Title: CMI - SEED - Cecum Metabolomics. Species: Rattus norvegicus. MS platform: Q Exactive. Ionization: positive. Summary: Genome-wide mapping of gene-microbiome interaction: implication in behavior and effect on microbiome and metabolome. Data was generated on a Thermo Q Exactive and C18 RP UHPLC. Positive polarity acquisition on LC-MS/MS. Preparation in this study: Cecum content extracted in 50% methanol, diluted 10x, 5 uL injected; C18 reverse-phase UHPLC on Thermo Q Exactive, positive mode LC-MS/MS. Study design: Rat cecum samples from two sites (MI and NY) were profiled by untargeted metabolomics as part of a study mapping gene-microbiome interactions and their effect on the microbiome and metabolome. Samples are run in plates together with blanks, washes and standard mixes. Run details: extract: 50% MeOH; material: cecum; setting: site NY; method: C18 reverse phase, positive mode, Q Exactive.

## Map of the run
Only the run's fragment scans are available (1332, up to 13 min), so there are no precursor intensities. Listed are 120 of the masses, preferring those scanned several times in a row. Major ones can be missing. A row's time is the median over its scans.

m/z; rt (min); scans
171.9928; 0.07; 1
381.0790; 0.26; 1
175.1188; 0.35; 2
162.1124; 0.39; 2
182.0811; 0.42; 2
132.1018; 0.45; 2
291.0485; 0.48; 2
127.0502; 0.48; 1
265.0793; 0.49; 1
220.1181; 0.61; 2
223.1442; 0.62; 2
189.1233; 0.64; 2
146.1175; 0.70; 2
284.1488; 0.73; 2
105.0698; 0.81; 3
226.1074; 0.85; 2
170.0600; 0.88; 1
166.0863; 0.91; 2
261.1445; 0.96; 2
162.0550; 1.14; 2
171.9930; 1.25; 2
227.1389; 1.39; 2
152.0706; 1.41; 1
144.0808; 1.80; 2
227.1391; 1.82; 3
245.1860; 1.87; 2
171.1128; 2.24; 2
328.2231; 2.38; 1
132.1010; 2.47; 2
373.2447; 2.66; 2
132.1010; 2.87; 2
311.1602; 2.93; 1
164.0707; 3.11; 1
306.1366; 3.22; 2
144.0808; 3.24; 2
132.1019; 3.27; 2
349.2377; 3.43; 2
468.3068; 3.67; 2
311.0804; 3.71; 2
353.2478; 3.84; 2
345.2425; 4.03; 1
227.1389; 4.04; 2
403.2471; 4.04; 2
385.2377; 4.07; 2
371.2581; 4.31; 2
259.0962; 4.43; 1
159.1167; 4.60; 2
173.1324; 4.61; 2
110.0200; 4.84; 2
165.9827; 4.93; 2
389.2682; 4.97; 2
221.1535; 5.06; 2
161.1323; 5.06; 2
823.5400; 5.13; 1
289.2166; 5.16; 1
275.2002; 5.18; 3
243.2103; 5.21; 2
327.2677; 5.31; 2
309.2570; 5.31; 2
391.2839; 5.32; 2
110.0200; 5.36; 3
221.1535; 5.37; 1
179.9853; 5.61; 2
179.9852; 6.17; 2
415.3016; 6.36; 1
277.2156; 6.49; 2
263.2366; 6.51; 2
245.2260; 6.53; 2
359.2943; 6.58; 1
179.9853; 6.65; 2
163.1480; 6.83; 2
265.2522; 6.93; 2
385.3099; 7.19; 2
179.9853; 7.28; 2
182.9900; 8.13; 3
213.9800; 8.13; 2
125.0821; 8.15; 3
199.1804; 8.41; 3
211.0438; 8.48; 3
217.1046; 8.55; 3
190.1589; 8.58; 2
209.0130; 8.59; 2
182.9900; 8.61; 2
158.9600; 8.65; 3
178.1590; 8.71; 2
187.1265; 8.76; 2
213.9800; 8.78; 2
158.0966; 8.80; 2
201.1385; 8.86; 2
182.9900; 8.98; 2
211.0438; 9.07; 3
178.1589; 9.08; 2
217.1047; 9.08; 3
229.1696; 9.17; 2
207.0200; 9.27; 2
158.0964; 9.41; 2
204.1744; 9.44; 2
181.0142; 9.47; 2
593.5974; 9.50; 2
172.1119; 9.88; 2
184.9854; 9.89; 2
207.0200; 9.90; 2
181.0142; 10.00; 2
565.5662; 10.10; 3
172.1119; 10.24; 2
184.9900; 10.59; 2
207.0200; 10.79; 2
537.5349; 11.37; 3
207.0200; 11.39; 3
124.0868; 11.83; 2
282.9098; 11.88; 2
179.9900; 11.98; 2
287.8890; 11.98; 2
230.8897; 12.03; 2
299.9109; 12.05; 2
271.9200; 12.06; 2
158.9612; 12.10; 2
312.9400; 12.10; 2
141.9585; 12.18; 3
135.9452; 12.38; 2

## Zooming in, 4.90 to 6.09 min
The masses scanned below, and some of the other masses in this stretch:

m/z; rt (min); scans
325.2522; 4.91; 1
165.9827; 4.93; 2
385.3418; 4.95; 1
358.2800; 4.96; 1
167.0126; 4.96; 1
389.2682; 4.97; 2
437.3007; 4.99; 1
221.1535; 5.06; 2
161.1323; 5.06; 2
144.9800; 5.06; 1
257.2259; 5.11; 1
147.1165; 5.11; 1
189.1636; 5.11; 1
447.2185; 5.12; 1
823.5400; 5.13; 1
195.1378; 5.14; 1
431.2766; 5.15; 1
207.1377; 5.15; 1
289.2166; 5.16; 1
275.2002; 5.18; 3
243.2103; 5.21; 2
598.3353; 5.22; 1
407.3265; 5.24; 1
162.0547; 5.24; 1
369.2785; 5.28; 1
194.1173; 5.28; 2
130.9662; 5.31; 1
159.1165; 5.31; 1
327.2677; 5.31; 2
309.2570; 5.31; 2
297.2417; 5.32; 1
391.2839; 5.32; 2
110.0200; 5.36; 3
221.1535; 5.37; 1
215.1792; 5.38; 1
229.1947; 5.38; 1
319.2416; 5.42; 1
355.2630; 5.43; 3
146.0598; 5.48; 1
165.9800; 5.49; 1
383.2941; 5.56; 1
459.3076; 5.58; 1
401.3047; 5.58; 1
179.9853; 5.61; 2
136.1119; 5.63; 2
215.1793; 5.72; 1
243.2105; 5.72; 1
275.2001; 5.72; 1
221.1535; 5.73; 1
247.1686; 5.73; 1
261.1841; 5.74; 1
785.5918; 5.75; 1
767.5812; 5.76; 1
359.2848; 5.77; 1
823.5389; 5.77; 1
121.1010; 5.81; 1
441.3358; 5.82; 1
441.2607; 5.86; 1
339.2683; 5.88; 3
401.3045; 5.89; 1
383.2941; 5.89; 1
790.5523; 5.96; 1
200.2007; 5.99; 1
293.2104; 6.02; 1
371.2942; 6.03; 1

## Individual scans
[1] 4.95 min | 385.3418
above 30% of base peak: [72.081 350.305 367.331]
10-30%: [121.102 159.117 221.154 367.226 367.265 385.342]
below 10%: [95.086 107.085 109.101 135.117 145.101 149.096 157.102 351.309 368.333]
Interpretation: Likely formula C22H44N2O3 ([M+H]+, ion C22H45N2O3+).
Assigned peaks:
- m/z 385.342 C22H45N2O3+ precursor
- m/z 367.331 C22H43N2O2+ (loss of H2O)
- m/z 350.305 C22H40NO2+ (loss of H2O + NH3)
- m/z 159.117 C12H15+
- m/z 149.096 C10H13O+
- m/z 145.101 C11H13+
- m/z 135.117 C10H15+
- m/z 121.102 C9H13+
- m/z 109.101 C8H13+
- m/z 107.085 C8H11+
- m/z 95.086 C7H11+
- m/z 72.081 C4H10N+

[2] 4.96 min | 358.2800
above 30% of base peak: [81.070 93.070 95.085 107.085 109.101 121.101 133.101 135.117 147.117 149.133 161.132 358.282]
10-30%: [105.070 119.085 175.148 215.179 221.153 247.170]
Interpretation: Low-mass fragments fit 149.133 C11H17+, 147.117 C11H15+, 135.117 C10H15+, 133.101 C10H13+, 121.101 C9H13+, 119.085 C9H11+, 109.101 C8H13+, 107.085 C8H11+, 105.070 C8H9+, 95.085 C7H11+, 93.070 C7H9+, 81.070 C6H9+.

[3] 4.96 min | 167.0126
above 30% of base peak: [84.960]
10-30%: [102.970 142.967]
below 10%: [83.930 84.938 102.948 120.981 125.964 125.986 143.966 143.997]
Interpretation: Likely inorganic or metal-containing ion.

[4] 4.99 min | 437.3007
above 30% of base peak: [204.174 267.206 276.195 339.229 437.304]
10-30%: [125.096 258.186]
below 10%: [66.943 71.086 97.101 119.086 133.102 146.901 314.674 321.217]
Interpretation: Candidate ion formulas, none certain: C24H41N2O5+ 0.87. The first would be C24H40N2O5 as [M+H]+. If C24H41N2O5+: peaks explained: 339.229 C18H31N2O4+, 321.217 C18H29N2O3+, 276.195 C17H26NO2+, 267.206 C15H27N2O2+, 258.186 C17H24NO+, 204.174 C14H22N+, 133.102 C10H13+, 125.096 C8H13O+, 119.086 C9H11+, 97.101 C7H13+, 71.086 C5H11+.

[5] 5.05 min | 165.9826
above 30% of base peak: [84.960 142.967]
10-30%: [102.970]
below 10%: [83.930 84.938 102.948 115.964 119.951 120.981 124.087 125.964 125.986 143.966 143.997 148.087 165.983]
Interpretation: Likely inorganic or metal-containing ion.

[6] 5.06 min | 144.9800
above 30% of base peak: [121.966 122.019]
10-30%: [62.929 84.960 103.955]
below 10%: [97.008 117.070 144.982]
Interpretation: Likely inorganic or metal-containing ion.

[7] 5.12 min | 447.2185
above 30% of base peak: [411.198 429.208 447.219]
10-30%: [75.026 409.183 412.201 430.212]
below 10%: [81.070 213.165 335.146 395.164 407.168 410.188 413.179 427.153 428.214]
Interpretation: Losses from the precursor: H2O to 429.208, 2 H2O to 411.198. Candidate ion formulas, none certain: C19H36NaO10+ 0.46; C25H35O5S+ 0.42.

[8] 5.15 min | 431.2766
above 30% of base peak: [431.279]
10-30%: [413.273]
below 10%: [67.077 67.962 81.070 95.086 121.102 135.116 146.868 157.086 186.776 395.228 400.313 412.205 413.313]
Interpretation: Low-mass fragments fit 157.086 C8H13O3+, 95.086 C7H11+.

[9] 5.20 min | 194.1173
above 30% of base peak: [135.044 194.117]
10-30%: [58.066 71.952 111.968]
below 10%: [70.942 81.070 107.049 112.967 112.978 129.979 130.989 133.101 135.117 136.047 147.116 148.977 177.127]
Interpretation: Likely formula C11H16NO2 ([M]+, ion C11H16NO2+).
Assigned peaks:
- m/z 194.117 C11H16NO2+ precursor
- m/z 135.117 C10H15+ (loss of CHNO2)
- m/z 135.044 C8H7O2+ (loss of C3H9N)
- m/z 133.101 C10H13+ (loss of CH3NO2)
- m/z 107.049 C7H7O+ (loss of C4H9NO)
- m/z 81.070 C6H9+
- m/z 58.066 C3H8N+
Structure candidates for C11H16NO2 [M]+, most likely first:
- (4-carboxyphenyl)methyl-trimethylazanium, C[N+](C)(C)Cc1ccc(C(=O)O)cc1 48%
- (3-carboxyphenyl)methyl-trimethylazanium, C[N+](C)(C)Cc1cccc(C(=O)O)c1 3%
- not listed 49%

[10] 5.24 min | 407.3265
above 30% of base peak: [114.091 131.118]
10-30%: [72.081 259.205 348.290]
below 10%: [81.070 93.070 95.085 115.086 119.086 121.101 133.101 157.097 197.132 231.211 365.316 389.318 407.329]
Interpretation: Ion formula C24H43N2O3+; adduct and structure open.
Assigned peaks:
- m/z 407.329 C24H43N2O3+ precursor
- m/z 389.318 C24H41N2O2+ (loss of H2O)
- m/z 365.316 C22H41N2O2+ (loss of C2H2O)
- m/z 348.290 C22H38NO2+ (loss of C2H5NO)
- m/z 259.205 C18H27O+
- m/z 231.211 C17H27+
- m/z 197.132 C15H17+
- m/z 157.097 C7H13N2O2+
- m/z 133.101 C10H13+
- m/z 131.118 C6H15N2O+
- m/z 121.101 C9H13+
- m/z 119.086 C9H11+
- m/z 115.086 C5H11N2O+
- m/z 114.091 C6H12NO+
- m/z 95.085 C7H11+
- m/z 93.070 C7H9+
- m/z 81.070 C6H9+
- m/z 72.081 C4H10N+

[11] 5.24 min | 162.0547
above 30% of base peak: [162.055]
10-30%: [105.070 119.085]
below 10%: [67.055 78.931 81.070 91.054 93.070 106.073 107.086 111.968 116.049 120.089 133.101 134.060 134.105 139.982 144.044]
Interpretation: Likely formula C9H7NO2 ([M+H]+, ion C9H8NO2+).

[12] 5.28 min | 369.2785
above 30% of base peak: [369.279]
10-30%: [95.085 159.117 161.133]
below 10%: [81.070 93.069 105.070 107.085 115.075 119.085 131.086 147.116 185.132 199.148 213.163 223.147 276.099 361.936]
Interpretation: Ion formula C25H37O2+; adduct and structure open.
Assigned peaks:
- m/z 369.279 C25H37O2+ precursor
- m/z 213.163 C16H21+
- m/z 199.148 C15H19+
- m/z 185.132 C14H17+
- m/z 161.133 C12H17+
- m/z 159.117 C12H15+
- m/z 147.116 C11H15+
- m/z 131.086 C10H11+
- m/z 119.085 C9H11+
- m/z 115.075 C6H11O2+
- m/z 107.085 C8H11+
- m/z 105.070 C8H9+
- m/z 95.085 C7H11+
- m/z 93.069 C7H9+
- m/z 81.070 C6H9+

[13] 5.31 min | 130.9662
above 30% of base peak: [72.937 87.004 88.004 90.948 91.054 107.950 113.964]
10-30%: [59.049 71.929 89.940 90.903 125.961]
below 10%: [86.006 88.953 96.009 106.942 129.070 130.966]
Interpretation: Likely inorganic or metal-containing ion.

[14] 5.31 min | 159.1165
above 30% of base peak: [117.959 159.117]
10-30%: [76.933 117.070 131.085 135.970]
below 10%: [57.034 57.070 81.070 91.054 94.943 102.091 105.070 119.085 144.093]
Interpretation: Ion formula C12H15+; adduct and structure open. A better scan would help confirm this.

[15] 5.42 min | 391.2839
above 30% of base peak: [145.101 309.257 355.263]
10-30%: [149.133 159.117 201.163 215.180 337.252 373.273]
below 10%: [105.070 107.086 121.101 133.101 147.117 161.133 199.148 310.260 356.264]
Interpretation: Level 2: 12-Ketolithocholic acid | C24H38O4 | [M+H]+ | C1CC2CC(O)CCC2(C)C2CC(=O)C3(C)C(C(C)CCC(=O)O)CCC3C12. Compound class: Lipids and lipid-like molecules > Steroids and steroid derivatives.
Assigned peaks:
- m/z 373.273 C24H37O3+ (loss of H2O)
- m/z 355.263 C24H35O2+ (loss of 2 H2O)
- m/z 337.252 C24H33O+ (loss of 3 H2O)
- m/z 309.257 C23H33+
- m/z 215.180 C16H23+
- m/z 201.163 C15H21+
- m/z 199.148 C15H19+
- m/z 161.133 C12H17+
- m/z 159.117 C12H15+
- m/z 149.133 C11H17+
- m/z 147.117 C11H15+
- m/z 145.101 C11H13+
- m/z 133.101 C10H13+
- m/z 121.101 C9H13+
- m/z 107.086 C8H11+
- m/z 105.070 C8H9+

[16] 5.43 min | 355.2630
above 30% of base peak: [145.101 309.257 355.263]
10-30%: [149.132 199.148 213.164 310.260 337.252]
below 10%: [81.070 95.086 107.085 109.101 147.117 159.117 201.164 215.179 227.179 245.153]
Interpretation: Ion formula C24H35O2+; adduct and structure open. Likely class: Steroids and steroid derivatives.
Assigned peaks:
- m/z 355.263 C24H35O2+ precursor
- m/z 337.252 C24H33O+ (loss of H2O)
- m/z 309.257 C23H33+ (loss of CH2O2)
- m/z 245.153 C16H21O2+
- m/z 227.179 C17H23+
- m/z 215.179 C16H23+
- m/z 213.164 C16H21+
- m/z 201.164 C15H21+
- m/z 199.148 C15H19+
- m/z 159.117 C12H15+
- m/z 149.132 C11H17+
- m/z 147.117 C11H15+
- m/z 145.101 C11H13+
- m/z 109.101 C8H13+
- m/z 107.085 C8H11+
- m/z 95.086 C7H11+
- m/z 81.070 C6H9+

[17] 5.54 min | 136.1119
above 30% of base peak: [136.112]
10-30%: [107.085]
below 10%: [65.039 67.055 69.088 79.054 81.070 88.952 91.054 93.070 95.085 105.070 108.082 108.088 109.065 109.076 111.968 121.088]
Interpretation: Ion formula C9H14N+; adduct and structure open.
Assigned peaks:
- m/z 136.112 C9H14N+ precursor
- m/z 121.088 C8H11N+•
- m/z 107.085 C8H11+ (loss of CH3N)
- m/z 105.070 C8H9+ (loss of CH5N)
- m/z 93.070 C7H9+ (loss of C2H5N)
- m/z 91.054 C7H7+ (loss of C2H7N)
- m/z 79.054 C6H7+ (loss of C3H7N)

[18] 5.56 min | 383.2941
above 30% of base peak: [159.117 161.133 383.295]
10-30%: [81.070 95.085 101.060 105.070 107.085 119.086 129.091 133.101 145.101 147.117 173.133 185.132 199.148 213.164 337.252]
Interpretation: Ion formula C26H39O2+; adduct and structure open. Likely class: Steroids and steroid derivatives.
Assigned peaks:
- m/z 383.295 C26H39O2+ precursor
- m/z 337.252 C24H33O+ (loss of C2H6O)
- m/z 213.164 C16H21+
- m/z 199.148 C15H19+
- m/z 185.132 C14H17+
- m/z 173.133 C13H17+
- m/z 161.133 C12H17+
- m/z 159.117 C12H15+
- m/z 147.117 C11H15+
- m/z 145.101 C11H13+
- m/z 133.101 C10H13+
- m/z 129.091 C7H13O2+
- m/z 119.086 C9H11+
- m/z 107.085 C8H11+
- m/z 105.070 C8H9+
- m/z 101.060 C5H9O2+
- m/z 95.085 C7H11+
- m/z 81.070 C6H9+

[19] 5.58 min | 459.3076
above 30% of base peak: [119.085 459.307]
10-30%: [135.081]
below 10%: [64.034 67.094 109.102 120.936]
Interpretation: Low-mass fragments fit 135.081 C9H11O+, 119.085 C9H11+. Candidate ion formulas, none certain: C26H44NaO5+ 0.17.

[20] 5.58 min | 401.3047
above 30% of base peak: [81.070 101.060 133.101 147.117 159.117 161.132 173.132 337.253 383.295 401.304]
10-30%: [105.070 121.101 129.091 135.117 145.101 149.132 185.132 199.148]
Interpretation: [M+H-2H2O]+ of C26H44O5; best candidate, uncertain: CCOC(=O)CCC(C)C1CCC2C3C(O)C(O)C4CC(O)CCC4(C)C3CCC12C. Likely class: Steroids and steroid derivatives.
Assigned peaks:
- m/z 401.304 C26H41O3+ precursor
- m/z 383.295 C26H39O2+ (loss of H2O)
- m/z 337.253 C24H33O+
- m/z 199.148 C15H19+
- m/z 185.132 C14H17+
- m/z 173.132 C13H17+
- m/z 161.132 C12H17+
- m/z 159.117 C12H15+
- m/z 149.132 C11H17+
- m/z 147.117 C11H15+
- m/z 145.101 C11H13+
- m/z 135.117 C10H15+
- m/z 133.101 C10H13+
- m/z 129.091 C7H13O2+
- m/z 121.101 C9H13+
- m/z 105.070 C8H9+
- m/z 101.060 C5H9O2+
- m/z 81.070 C6H9+
Structure candidates, most likely first:
- CCOC(=O)CCC(C)C1CCC2C3C(O)C(O)C4CC(O)CCC4(C)C3CCC12C as [M+H-2H2O]+ 56%
- CCOC(=O)CCC(C)C1CCC2C3C=CC4=CC(O)CCC4(C)C3CCC12C as [M+H]+ 4%
- not listed 40%

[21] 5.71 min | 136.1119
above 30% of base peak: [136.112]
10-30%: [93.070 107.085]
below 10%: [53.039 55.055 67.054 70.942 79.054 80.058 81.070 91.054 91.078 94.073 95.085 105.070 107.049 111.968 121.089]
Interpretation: Ion formula C9H14N+; adduct and structure open.
Assigned peaks:
- m/z 136.112 C9H14N+ precursor
- m/z 121.089 C8H11N+•
- m/z 107.085 C8H11+ (loss of CH3N)
- m/z 105.070 C8H9+ (loss of CH5N)
- m/z 95.085 C7H11+ (loss of C2H3N)
- m/z 93.070 C7H9+ (loss of C2H5N)
- m/z 91.054 C7H7+ (loss of C2H7N)
- m/z 81.070 C6H9+ (loss of C3H5N)
- m/z 79.054 C6H7+ (loss of C3H7N)
- m/z 67.054 C5H7+ (loss of C4H7N)
- m/z 55.055 C4H7+ (loss of C5H7N)
- m/z 53.039 C4H5+ (loss of C5H9N)

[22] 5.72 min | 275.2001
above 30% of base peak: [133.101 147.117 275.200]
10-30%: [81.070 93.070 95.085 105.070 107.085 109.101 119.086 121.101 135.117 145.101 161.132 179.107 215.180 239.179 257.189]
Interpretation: Ion formula C18H27O2+; adduct and structure open. Likely class: Fatty Acyls.
Assigned peaks:
- m/z 275.200 C18H27O2+ precursor
- m/z 257.189 C18H25O+ (loss of H2O)
- m/z 239.179 C18H23+ (loss of 2 H2O)
- m/z 215.180 C16H23+ (loss of C2H4O2)
- m/z 179.107 C11H15O2+ (loss of C7H12)
- m/z 161.132 C12H17+
- m/z 147.117 C11H15+
- m/z 145.101 C11H13+
- m/z 135.117 C10H15+
- m/z 133.101 C10H13+
- m/z 121.101 C9H13+
- m/z 119.086 C9H11+
- m/z 109.101 C8H13+
- m/z 107.085 C8H11+
- m/z 105.070 C8H9+
- m/z 95.085 C7H11+
- m/z 93.070 C7H9+
- m/z 81.070 C6H9+

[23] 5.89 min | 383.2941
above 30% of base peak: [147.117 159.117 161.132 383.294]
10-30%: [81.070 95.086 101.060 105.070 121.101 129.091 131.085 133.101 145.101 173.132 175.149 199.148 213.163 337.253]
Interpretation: Ion formula C26H39O2+; adduct and structure open. Likely class: Steroids and steroid derivatives.
Assigned peaks:
- m/z 383.294 C26H39O2+ precursor
- m/z 337.253 C24H33O+ (loss of C2H6O)
- m/z 213.163 C16H21+
- m/z 199.148 C15H19+
- m/z 175.149 C13H19+
- m/z 173.132 C13H17+
- m/z 161.132 C12H17+
- m/z 159.117 C12H15+
- m/z 147.117 C11H15+
- m/z 145.101 C11H13+
- m/z 133.101 C10H13+
- m/z 131.085 C10H11+
- m/z 129.091 C7H13O2+
- m/z 121.101 C9H13+
- m/z 105.070 C8H9+
- m/z 101.060 C5H9O2+
- m/z 95.086 C7H11+
- m/z 81.070 C6H9+

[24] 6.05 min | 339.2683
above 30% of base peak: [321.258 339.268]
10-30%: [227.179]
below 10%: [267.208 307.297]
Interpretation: Ion formula C24H35O+; adduct and structure open.
Assigned peaks:
- m/z 339.268 C24H35O+ precursor
- m/z 321.258 C24H33+ (loss of H2O)
- m/z 227.179 C17H23+

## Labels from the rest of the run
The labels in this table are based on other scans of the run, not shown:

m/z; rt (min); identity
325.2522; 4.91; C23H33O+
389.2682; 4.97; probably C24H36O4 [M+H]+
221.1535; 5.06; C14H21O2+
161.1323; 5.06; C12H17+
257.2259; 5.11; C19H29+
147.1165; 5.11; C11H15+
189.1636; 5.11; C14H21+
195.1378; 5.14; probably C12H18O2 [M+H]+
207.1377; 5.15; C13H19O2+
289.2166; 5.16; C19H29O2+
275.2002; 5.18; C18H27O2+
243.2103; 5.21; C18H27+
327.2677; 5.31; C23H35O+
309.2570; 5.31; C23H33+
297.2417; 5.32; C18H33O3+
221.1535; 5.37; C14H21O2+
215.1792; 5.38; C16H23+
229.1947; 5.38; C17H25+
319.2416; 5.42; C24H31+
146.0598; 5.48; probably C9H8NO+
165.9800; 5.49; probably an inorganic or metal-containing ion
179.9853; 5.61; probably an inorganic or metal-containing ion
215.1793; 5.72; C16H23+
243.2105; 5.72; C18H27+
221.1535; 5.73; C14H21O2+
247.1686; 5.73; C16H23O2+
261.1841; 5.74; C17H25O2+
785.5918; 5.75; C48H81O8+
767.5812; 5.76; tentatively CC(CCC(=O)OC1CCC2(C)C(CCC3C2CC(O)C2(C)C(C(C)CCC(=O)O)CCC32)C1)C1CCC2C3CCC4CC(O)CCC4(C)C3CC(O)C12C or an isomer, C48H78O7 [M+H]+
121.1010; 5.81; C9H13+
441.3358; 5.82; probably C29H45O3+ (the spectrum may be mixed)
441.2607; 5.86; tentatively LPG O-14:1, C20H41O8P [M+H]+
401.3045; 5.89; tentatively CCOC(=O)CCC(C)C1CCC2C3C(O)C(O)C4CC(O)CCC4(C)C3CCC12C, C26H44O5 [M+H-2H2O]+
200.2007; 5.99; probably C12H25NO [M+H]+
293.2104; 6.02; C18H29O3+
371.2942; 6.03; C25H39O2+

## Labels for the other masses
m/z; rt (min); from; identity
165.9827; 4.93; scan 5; probably an inorganic or metal-containing ion
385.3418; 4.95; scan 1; probably C22H44N2O3 [M+H]+
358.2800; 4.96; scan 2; unlabelled
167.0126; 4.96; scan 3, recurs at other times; probably an inorganic or metal-containing ion (perhaps background, or a peak's tail)
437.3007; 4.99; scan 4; unlabelled
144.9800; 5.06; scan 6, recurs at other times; probably an inorganic or metal-containing ion (perhaps background, or a peak's tail)
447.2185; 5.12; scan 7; unlabelled
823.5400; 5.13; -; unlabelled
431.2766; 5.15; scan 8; unlabelled
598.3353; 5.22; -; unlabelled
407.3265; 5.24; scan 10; C24H43N2O3+
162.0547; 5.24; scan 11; probably C9H7NO2 [M+H]+
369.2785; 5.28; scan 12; C25H37O2+
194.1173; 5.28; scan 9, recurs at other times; probably C11H16NO2 [M]+ (perhaps background, or a peak's tail)
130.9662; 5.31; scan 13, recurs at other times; probably an inorganic or metal-containing ion (perhaps background, or a peak's tail)
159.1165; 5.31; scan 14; probably C12H15+
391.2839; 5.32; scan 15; putatively 12-Ketolithocholic acid, C24H38O4 [M+H]+
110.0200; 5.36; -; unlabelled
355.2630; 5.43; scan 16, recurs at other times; C24H35O2+ (perhaps background, or a peak's tail)
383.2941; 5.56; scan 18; C26H39O2+
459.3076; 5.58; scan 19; unlabelled
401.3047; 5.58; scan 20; tentatively CCOC(=O)CCC(C)C1CCC2C3C(O)C(O)C4CC(O)CCC4(C)C3CCC12C, C26H44O5 [M+H-2H2O]+
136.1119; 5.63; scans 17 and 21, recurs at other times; C9H14N+ (perhaps background, or a peak's tail)
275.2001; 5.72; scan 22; C18H27O2+
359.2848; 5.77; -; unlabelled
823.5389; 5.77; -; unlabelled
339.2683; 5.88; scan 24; C24H35O+
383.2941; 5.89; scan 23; C26H39O2+
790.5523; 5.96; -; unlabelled